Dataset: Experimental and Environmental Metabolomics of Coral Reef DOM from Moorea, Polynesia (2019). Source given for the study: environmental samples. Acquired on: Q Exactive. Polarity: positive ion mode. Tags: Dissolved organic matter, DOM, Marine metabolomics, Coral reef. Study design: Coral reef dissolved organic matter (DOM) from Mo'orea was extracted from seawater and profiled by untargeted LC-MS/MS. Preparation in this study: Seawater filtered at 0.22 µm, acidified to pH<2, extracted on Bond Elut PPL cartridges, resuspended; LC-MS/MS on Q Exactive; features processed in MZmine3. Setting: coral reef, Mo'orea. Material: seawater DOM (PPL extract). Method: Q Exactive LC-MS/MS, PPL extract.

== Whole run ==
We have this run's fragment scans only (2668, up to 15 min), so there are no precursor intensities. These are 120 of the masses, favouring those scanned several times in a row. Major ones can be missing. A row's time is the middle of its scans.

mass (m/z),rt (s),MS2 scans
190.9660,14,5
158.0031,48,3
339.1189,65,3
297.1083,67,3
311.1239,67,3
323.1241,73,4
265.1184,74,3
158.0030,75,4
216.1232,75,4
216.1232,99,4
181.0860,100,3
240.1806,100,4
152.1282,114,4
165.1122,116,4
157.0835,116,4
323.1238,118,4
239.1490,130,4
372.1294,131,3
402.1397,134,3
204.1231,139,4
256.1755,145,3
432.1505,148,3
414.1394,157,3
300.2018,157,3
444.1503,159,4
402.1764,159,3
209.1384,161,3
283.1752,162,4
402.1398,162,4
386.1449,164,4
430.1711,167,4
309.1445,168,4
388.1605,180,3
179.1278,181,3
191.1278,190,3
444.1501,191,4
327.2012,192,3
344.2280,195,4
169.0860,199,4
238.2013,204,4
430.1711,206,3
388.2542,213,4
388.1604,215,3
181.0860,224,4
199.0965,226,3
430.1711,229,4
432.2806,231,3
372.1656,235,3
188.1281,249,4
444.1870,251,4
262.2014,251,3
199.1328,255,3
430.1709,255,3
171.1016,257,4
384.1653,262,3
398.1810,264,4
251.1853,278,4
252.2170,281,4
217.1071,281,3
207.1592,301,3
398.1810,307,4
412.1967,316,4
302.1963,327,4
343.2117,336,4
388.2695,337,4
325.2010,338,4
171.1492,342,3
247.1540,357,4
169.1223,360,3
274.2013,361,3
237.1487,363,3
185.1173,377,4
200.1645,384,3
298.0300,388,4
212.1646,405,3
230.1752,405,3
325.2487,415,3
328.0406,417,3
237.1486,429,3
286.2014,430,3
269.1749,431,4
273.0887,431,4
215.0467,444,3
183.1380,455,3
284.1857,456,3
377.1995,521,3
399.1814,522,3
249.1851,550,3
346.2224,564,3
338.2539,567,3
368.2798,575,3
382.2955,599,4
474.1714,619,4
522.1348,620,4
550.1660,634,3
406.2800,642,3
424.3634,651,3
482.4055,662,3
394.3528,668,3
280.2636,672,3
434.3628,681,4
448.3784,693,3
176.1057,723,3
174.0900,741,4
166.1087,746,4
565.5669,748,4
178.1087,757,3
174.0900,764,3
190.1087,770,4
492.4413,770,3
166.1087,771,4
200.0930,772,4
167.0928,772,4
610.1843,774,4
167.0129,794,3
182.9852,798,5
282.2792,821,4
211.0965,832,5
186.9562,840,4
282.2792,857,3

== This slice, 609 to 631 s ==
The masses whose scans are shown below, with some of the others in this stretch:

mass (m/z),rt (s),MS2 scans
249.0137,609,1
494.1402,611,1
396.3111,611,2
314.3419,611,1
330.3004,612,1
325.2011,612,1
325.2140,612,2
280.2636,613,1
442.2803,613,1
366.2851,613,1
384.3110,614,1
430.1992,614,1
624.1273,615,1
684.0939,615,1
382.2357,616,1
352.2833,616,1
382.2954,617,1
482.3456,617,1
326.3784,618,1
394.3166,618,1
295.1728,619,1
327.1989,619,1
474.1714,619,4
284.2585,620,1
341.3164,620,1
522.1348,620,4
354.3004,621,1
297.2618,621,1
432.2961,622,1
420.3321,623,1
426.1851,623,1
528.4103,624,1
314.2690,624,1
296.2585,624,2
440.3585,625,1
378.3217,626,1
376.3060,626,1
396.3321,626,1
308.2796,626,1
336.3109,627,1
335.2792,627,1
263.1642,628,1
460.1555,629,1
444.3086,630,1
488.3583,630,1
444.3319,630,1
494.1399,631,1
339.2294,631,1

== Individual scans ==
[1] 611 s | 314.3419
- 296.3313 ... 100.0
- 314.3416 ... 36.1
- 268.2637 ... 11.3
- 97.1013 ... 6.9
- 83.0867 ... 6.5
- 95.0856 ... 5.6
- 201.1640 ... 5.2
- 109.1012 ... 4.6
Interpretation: A weak lead: SPB 20:0;O, C20H43NO, [M+H]+. (p = 0.69).
Assigned peaks: 314.3416 = precursor; 296.3313 = C20H42N+; 109.1012 = C8H13+; 97.1013 = C7H13+; 95.0856 = C7H11+

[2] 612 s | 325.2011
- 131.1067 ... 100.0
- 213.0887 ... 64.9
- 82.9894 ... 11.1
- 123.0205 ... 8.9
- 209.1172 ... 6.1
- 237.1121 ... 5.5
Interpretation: Likely formula C18H28O5 ([M+H]+, ion C18H29O5+). This scan alone may not settle the call. (p = 0.84).
Assigned peaks: 237.1121 = C13H17O4+; 209.1172 = C12H17O3+; 131.1067 = C7H15O2+

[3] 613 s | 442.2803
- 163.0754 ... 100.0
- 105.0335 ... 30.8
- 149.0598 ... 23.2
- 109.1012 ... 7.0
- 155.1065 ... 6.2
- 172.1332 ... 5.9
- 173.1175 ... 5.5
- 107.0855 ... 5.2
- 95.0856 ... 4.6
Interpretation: Tentative composition C23H40NO7+. (p = 0.84).
Assigned peaks: 173.1175 = C9H17O3+; 172.1332 = C9H18NO2+; 163.0754 = C10H11O2+; 155.1065 = C9H15O2+; 149.0598 = C9H9O2+; 109.1012 = C8H13+; 107.0855 = C8H11+; 105.0335 = C7H5O+; 95.0856 = C7H11+

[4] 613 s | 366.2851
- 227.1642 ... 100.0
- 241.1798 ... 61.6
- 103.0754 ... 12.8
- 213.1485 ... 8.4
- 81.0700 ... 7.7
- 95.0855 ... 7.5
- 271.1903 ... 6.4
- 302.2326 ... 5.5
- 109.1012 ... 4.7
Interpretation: Tentative composition C18H40NO6+. This scan alone may not settle the call. Some main peaks are unassigned, so the spectrum may be mixed.

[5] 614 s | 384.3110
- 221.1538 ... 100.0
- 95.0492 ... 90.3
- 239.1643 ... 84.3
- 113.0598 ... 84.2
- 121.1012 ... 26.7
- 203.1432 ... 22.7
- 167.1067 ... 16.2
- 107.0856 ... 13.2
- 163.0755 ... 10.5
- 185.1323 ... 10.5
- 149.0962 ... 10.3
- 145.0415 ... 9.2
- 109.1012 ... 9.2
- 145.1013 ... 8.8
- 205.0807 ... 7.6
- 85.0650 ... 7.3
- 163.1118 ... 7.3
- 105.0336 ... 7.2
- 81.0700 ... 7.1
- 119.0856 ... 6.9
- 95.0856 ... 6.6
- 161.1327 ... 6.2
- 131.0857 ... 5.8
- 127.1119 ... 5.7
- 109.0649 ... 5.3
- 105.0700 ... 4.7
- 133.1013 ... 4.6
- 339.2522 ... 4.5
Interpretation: Tentative composition C22H42NO4+. This ion alone may not settle the call. (p = 0.79).
Assigned peaks: 339.2522 = C20H35O4+; 239.1643 = C14H23O3+; 203.1432 = C14H19O+; 185.1323 = C14H17+; 167.1067 = C10H15O2+; 163.1118 = C11H15O+; 163.0755 = C10H11O2+; 161.1327 = C12H17+; 149.0962 = C10H13O+; 145.1013 = C11H13+; 133.1013 = C10H13+; 131.0857 = C10H11+; 127.1119 = C8H15O+; 119.0856 = C9H11+; 113.0598 = C6H9O2+; 109.1012 = C8H13+; 109.0649 = C7H9O+; 107.0856 = C8H11+; 105.0700 = C8H9+; 105.0336 = C7H5O+; 95.0856 = C7H11+; 95.0492 = C6H7O+; 85.0650 = C5H9O+; 81.0700 = C6H9+

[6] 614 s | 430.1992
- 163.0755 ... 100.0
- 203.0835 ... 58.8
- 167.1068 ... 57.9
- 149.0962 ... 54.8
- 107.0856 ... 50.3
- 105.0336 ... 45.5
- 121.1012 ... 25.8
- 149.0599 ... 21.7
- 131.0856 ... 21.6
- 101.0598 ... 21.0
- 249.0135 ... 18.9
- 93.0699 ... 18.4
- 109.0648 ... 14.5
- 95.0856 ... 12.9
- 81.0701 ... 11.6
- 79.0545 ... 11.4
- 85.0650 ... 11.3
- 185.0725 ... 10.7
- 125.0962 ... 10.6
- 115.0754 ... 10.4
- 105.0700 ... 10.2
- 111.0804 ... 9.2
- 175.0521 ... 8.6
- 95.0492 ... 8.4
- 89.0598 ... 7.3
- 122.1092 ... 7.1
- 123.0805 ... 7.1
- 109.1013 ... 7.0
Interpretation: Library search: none. Tentative formulas, best first: C20H33NO7P+ 0.29. Small ions: 167.1068 C10H15O2+, 149.0962 C10H13O+, 131.0856 C10H11+, 125.0962 C8H13O+, 123.0805 C8H11O+, 115.0754 C6H11O2+, 111.0804 C7H11O+, 109.1013 C8H13+, 109.0648 C7H9O+, 107.0856 C8H11+, 105.0700 C8H9+, 101.0598 C5H9O2+, 95.0856 C7H11+, 95.0492 C6H7O+, 93.0699 C7H9+, 89.0598 C4H9O2+, 85.0650 C5H9O+, 81.0701 C6H9+, 79.0545 C6H7+.

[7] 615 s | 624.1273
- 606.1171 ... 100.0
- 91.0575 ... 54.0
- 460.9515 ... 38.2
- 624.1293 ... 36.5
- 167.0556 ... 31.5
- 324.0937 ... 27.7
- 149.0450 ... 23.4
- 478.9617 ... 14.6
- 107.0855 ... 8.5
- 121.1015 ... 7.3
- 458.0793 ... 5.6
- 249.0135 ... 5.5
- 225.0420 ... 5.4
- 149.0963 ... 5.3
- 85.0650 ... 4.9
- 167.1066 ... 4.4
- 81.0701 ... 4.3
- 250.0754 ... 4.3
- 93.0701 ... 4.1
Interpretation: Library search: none. No confident formula. Precursor loses H2O to 606.1171. Small ions: 149.0963 C10H13O+, 149.0450 C5H9O5+, 107.0855 C8H11+.

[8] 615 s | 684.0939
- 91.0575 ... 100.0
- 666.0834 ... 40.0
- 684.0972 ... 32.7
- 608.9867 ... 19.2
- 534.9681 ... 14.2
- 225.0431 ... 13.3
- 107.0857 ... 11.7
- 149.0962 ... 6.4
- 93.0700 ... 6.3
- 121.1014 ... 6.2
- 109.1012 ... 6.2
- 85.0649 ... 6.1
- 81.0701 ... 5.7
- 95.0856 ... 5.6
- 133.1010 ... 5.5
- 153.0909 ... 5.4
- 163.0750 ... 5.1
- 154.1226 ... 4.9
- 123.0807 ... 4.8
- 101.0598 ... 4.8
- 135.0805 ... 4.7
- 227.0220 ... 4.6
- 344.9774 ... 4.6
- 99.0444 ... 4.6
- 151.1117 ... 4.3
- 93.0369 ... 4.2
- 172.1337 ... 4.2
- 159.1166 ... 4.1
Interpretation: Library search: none. Tentative formulas, best first: C20H30NO23S+ 0.10. Precursor loses H2O to 666.0834. Small ions: 149.0962 C10H13O+, 133.1010 C10H13+, 109.1012 C8H13+, 107.0857 C8H11+, 95.0856 C7H11+, 93.0700 C7H9+, 85.0649 C5H9O+, 81.0701 C6H9+.

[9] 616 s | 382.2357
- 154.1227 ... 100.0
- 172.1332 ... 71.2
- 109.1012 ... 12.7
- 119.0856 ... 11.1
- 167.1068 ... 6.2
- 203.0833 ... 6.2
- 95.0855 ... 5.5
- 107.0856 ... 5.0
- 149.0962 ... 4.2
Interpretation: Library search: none. No confident formula. Small ions: 172.1332 C9H18NO2+, 167.1068 C10H15O2+, 154.1227 C9H16NO+, 119.0856 C9H11+, 109.1012 C8H13+, 95.0855 C7H11+.

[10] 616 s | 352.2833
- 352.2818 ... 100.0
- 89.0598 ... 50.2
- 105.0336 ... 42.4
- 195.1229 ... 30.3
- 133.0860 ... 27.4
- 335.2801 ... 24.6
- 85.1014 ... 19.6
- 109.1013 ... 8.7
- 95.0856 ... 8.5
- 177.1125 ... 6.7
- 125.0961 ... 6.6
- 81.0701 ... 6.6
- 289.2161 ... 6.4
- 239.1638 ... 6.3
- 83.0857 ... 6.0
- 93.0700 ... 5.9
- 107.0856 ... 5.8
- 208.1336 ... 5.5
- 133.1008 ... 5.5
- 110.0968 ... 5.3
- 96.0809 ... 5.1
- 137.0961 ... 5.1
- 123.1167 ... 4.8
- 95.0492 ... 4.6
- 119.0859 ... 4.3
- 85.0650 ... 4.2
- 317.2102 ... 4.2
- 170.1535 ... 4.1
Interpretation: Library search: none. No confident formula. Small ions: 137.0961 C9H13O+, 133.1008 C10H13+, 133.0860 C6H13O3+, 125.0961 C8H13O+, 123.1167 C9H15+, 119.0859 C9H11+, 110.0968 C7H12N+, 109.1013 C8H13+, 107.0856 C8H11+, 96.0809 C6H10N+, 95.0856 C7H11+, 95.0492 C6H7O+, 93.0700 C7H9+, 89.0598 C4H9O2+, 85.1014 C6H13+, 85.0650 C5H9O+, 83.0857 C6H11+, 81.0701 C6H9+.

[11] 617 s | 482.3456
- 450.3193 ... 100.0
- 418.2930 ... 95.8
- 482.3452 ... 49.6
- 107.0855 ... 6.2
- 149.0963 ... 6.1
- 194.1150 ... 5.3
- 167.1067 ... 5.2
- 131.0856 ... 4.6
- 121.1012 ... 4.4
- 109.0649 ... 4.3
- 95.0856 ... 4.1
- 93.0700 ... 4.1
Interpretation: Tentative composition C25H49NNaO6+. This ion alone may not settle the call. (p = 0.63).
Assigned peaks: 482.3452 = precursor; 450.3193 = C24H45NNaO5+; 194.1150 = C9H17NNaO2+; 167.1067 = C10H15O2+; 149.0963 = C10H13O+; 131.0856 = C10H11+; 109.0649 = C7H9O+; 107.0855 = C8H11+; 95.0856 = C7H11+; 93.0700 = C7H9+

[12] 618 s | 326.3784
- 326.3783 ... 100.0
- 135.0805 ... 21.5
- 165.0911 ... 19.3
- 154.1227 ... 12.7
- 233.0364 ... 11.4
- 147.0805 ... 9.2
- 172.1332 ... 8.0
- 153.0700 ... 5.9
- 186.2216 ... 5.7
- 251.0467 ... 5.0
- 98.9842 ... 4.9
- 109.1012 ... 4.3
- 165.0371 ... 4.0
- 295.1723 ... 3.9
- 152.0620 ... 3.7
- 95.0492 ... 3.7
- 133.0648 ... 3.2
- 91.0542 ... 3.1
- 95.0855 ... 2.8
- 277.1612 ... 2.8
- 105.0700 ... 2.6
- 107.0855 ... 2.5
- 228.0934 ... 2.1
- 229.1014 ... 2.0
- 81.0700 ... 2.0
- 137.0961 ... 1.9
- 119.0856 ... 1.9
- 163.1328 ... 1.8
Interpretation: Tentative composition C22H48N+. This scan alone may not settle the call.

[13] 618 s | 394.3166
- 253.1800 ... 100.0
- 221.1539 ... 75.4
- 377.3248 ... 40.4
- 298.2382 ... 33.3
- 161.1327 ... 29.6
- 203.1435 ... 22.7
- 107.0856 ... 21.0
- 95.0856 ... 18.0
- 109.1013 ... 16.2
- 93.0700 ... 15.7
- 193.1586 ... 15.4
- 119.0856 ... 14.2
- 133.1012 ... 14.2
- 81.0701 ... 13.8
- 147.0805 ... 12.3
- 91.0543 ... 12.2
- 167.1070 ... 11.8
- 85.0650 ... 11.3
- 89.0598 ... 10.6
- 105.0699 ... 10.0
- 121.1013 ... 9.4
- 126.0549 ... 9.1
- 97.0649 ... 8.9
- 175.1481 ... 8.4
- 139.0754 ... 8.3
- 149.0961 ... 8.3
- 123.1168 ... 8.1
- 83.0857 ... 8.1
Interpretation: Tentative composition C20H44NO6+. This ion alone may not settle the call. (p = 0.59).
Assigned peaks: 298.2382 = C17H32NO3+; 203.1435 = C14H19O+; 193.1586 = C13H21O+; 175.1481 = C13H19+; 167.1070 = C10H15O2+; 161.1327 = C12H17+; 149.0961 = C10H13O+; 147.0805 = C10H11O+; 139.0754 = C8H11O2+; 133.1012 = C10H13+; 126.0549 = C6H8NO2+; 123.1168 = C9H15+; 119.0856 = C9H11+; 109.1013 = C8H13+; 107.0856 = C8H11+; 105.0699 = C8H9+; 97.0649 = C6H9O+; 95.0856 = C7H11+; 93.0700 = C7H9+; 91.0543 = C7H7+; 89.0598 = C4H9O2+; 85.0650 = C5H9O+; 83.0857 = C6H11+; 81.0701 = C6H9+

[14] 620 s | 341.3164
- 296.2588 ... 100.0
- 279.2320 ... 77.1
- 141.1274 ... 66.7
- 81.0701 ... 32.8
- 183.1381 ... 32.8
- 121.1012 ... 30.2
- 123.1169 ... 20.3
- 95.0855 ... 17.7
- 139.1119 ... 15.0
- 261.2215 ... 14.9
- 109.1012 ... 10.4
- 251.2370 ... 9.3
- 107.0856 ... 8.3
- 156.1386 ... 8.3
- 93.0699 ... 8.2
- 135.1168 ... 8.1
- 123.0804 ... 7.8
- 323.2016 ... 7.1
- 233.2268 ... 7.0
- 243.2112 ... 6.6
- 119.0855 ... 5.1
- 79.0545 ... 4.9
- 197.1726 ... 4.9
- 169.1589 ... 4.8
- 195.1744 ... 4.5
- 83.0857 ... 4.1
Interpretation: Tentative composition C20H41N2O2+. This ion alone may not settle the call. (p = 0.54).
Assigned peaks: 296.2588 = C18H34NO2+; 251.2370 = C17H31O+; 233.2268 = C17H29+; 195.1744 = C13H23O+; 183.1381 = C11H19O2+; 169.1589 = C11H21O+; 156.1386 = C9H18NO+; 141.1274 = C9H17O+; 139.1119 = C9H15O+; 135.1168 = C10H15+; 123.1169 = C9H15+; 123.0804 = C8H11O+; 119.0855 = C9H11+; 109.1012 = C8H13+; 107.0856 = C8H11+; 95.0855 = C7H11+; 93.0699 = C7H9+; 83.0857 = C6H11+; 81.0701 = C6H9+; 79.0545 = C6H7+

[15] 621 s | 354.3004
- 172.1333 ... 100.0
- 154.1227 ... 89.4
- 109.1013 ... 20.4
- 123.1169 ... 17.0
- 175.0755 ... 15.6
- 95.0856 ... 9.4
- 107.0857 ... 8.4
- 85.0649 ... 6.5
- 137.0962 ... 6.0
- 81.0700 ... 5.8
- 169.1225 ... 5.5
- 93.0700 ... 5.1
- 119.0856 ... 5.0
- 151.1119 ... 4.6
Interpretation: [M+H]+ of C21H39NO3; a weak lead is 2-[1-[(dodecanoylamino)methyl]cyclohexyl]acetic acid, CCCCCCCCCCCC(=O)NCC1(CC(=O)O)CCCCC1 or something close to it. (p = 0.50).
Assigned peaks: 172.1333 = C9H18NO2+; 169.1225 = C10H17O2+; 154.1227 = C9H16NO+; 151.1119 = C10H15O+; 137.0962 = C9H13O+; 123.1169 = C9H15+; 119.0856 = C9H11+; 109.1013 = C8H13+; 107.0857 = C8H11+; 95.0856 = C7H11+; 93.0700 = C7H9+; 85.0649 = C5H9O+; 81.0700 = C6H9+
Ranked candidates for C21H39NO3 [M+H]+: 2-[1-[(dodecanoylamino)methyl]cyclohexyl]acetic acid, CCCCCCCCCCCC(=O)NCC1(CC(=O)O)CCCCC1: 33%; other: 67%

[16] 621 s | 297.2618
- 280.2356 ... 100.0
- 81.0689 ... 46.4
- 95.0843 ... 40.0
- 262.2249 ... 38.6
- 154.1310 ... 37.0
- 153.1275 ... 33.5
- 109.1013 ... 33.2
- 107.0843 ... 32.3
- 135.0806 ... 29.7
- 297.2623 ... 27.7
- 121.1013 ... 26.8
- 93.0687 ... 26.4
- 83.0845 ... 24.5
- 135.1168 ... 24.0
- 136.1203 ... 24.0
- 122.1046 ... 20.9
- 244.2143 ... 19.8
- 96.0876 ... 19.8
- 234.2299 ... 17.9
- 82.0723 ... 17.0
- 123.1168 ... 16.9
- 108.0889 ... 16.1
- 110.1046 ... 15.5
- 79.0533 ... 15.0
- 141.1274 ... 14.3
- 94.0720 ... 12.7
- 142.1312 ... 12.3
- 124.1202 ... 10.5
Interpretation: Composition C18H34NO2+; not identified further. What was isolated is the M+1 isotope of that ion.

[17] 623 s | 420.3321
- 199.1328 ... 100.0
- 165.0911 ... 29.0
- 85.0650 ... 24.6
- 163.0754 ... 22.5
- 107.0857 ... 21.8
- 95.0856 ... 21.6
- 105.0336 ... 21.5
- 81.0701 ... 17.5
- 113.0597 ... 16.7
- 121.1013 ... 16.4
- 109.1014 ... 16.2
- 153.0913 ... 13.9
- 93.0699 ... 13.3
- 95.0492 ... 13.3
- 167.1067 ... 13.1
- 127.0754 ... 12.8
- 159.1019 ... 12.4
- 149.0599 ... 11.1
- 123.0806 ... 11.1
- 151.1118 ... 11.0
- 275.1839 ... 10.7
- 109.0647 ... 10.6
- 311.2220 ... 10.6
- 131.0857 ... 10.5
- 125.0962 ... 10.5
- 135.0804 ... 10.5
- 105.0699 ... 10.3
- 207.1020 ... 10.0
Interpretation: Likely formula C22H42O6 ([M+NH4]+, ion C22H46NO6+). This scan alone may not settle the call. (p = 0.83).
Assigned peaks: 207.1020 = C12H15O3+; 199.1328 = C11H19O3+; 167.1067 = C10H15O2+; 165.0911 = C10H13O2+; 163.0754 = C10H11O2+; 159.1019 = C8H15O3+; 153.0913 = C9H13O2+; 151.1118 = C10H15O+; 149.0599 = C9H9O2+; 135.0804 = C9H11O+; 131.0857 = C10H11+; 127.0754 = C7H11O2+; 125.0962 = C8H13O+; 123.0806 = C8H11O+; 113.0597 = C6H9O2+; 109.1014 = C8H13+; 109.0647 = C7H9O+; 107.0857 = C8H11+; 105.0699 = C8H9+; 105.0336 = C7H5O+; 95.0856 = C7H11+; 95.0492 = C6H7O+; 93.0699 = C7H9+; 85.0650 = C5H9O+; 81.0701 = C6H9+

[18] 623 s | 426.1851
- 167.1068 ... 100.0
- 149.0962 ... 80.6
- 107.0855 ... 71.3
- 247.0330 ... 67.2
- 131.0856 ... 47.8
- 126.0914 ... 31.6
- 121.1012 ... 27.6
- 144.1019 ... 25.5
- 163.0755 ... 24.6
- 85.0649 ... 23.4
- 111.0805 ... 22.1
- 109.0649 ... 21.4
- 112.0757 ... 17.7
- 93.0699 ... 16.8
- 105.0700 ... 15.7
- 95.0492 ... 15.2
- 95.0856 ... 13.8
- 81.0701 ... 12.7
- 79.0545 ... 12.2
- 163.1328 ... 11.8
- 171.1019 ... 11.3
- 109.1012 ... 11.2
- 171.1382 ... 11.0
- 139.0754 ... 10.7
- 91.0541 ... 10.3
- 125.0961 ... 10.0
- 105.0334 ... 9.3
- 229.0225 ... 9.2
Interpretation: Tentative composition C18H37BrNO5+. (p = 0.76).
Assigned peaks: 229.0225 = C10H14BrO+; 171.1382 = C10H19O2+; 171.1019 = C9H15O3+; 167.1068 = C10H15O2+; 163.1328 = C8H19O3+; 163.0755 = C10H11O2+; 149.0962 = C10H13O+; 139.0754 = C8H11O2+; 131.0856 = C10H11+; 125.0961 = C8H13O+; 111.0805 = C7H11O+; 109.1012 = C8H13+; 109.0649 = C7H9O+; 107.0855 = C8H11+; 105.0700 = C8H9+; 105.0334 = C7H5O+; 95.0856 = C7H11+; 95.0492 = C6H7O+; 93.0699 = C7H9+; 91.0541 = C7H7+; 85.0649 = C5H9O+; 81.0701 = C6H9+; 79.0545 = C6H7+

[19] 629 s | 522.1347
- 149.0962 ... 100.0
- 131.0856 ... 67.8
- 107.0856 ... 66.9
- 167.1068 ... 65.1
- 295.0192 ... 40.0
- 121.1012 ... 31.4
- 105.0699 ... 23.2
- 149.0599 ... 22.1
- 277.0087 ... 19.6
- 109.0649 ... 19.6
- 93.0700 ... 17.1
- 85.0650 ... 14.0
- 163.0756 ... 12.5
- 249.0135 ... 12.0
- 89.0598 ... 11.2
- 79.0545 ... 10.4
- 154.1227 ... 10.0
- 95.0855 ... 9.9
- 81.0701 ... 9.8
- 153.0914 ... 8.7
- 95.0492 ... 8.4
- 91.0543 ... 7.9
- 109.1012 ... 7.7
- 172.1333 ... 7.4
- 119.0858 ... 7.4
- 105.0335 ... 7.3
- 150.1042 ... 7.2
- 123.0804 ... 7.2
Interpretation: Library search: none. Tentative formulas, best first: C18H30NNaO13P+ 0.26. Small ions: 172.1333 C9H18NO2+, 167.1068 C10H15O2+, 154.1227 C9H16NO+, 153.0914 C9H13O2+, 149.0962 C10H13O+, 131.0856 C10H11+, 123.0804 C8H11O+, 119.0858 C9H11+, 109.1012 C8H13+, 109.0649 C7H9O+, 107.0856 C8H11+, 105.0699 C8H9+, 95.0855 C7H11+, 95.0492 C6H7O+, 93.0700 C7H9+, 91.0543 C7H7+, 89.0598 C4H9O2+, 85.0650 C5H9O+, 81.0701 C6H9+, 79.0545 C6H7+.

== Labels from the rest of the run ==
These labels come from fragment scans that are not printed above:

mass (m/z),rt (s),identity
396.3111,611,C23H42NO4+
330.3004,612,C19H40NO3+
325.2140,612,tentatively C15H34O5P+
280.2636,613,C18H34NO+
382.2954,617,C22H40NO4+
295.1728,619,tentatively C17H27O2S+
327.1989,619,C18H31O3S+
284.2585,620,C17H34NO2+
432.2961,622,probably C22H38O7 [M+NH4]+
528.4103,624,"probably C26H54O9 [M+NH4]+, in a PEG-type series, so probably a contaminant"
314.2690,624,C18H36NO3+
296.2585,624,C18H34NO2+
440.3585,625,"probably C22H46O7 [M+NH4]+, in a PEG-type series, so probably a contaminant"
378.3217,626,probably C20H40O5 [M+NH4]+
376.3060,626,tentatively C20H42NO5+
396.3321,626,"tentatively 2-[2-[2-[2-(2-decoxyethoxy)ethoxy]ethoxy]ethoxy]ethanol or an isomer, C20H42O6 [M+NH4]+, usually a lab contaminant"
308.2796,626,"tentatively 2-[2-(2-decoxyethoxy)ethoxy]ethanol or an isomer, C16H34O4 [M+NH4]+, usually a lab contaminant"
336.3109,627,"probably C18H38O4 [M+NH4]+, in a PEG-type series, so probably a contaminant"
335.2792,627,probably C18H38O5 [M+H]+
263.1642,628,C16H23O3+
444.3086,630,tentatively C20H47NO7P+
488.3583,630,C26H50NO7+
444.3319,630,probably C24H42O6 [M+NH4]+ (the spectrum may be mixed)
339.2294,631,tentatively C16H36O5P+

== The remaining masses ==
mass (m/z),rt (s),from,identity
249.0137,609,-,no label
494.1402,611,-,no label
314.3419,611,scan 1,"tentatively SPB 20:0;O, C20H43NO [M+H]+"
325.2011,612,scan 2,probably C18H28O5 [M+H]+
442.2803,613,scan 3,tentatively C23H40NO7+
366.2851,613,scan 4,tentatively C18H40NO6+ (the spectrum may be mixed)
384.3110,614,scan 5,tentatively C22H42NO4+
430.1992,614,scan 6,no label
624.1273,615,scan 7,no label
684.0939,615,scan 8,no label
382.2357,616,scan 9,no label
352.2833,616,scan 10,no label
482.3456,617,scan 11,tentatively C25H49NNaO6+
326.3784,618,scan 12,tentatively C22H48N+
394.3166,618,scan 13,tentatively C20H44NO6+
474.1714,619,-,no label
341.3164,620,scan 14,tentatively C20H41N2O2+
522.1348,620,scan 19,no label
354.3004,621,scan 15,"tentatively 2-[1-[(dodecanoylamino)methyl]cyclohexyl]acetic acid or an isomer, C21H39NO3 [M+H]+"
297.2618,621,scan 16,perhaps an isotope peak of C18H34NO2+
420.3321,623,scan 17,probably C22H42O6 [M+NH4]+
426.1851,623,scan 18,tentatively C18H37BrNO5+
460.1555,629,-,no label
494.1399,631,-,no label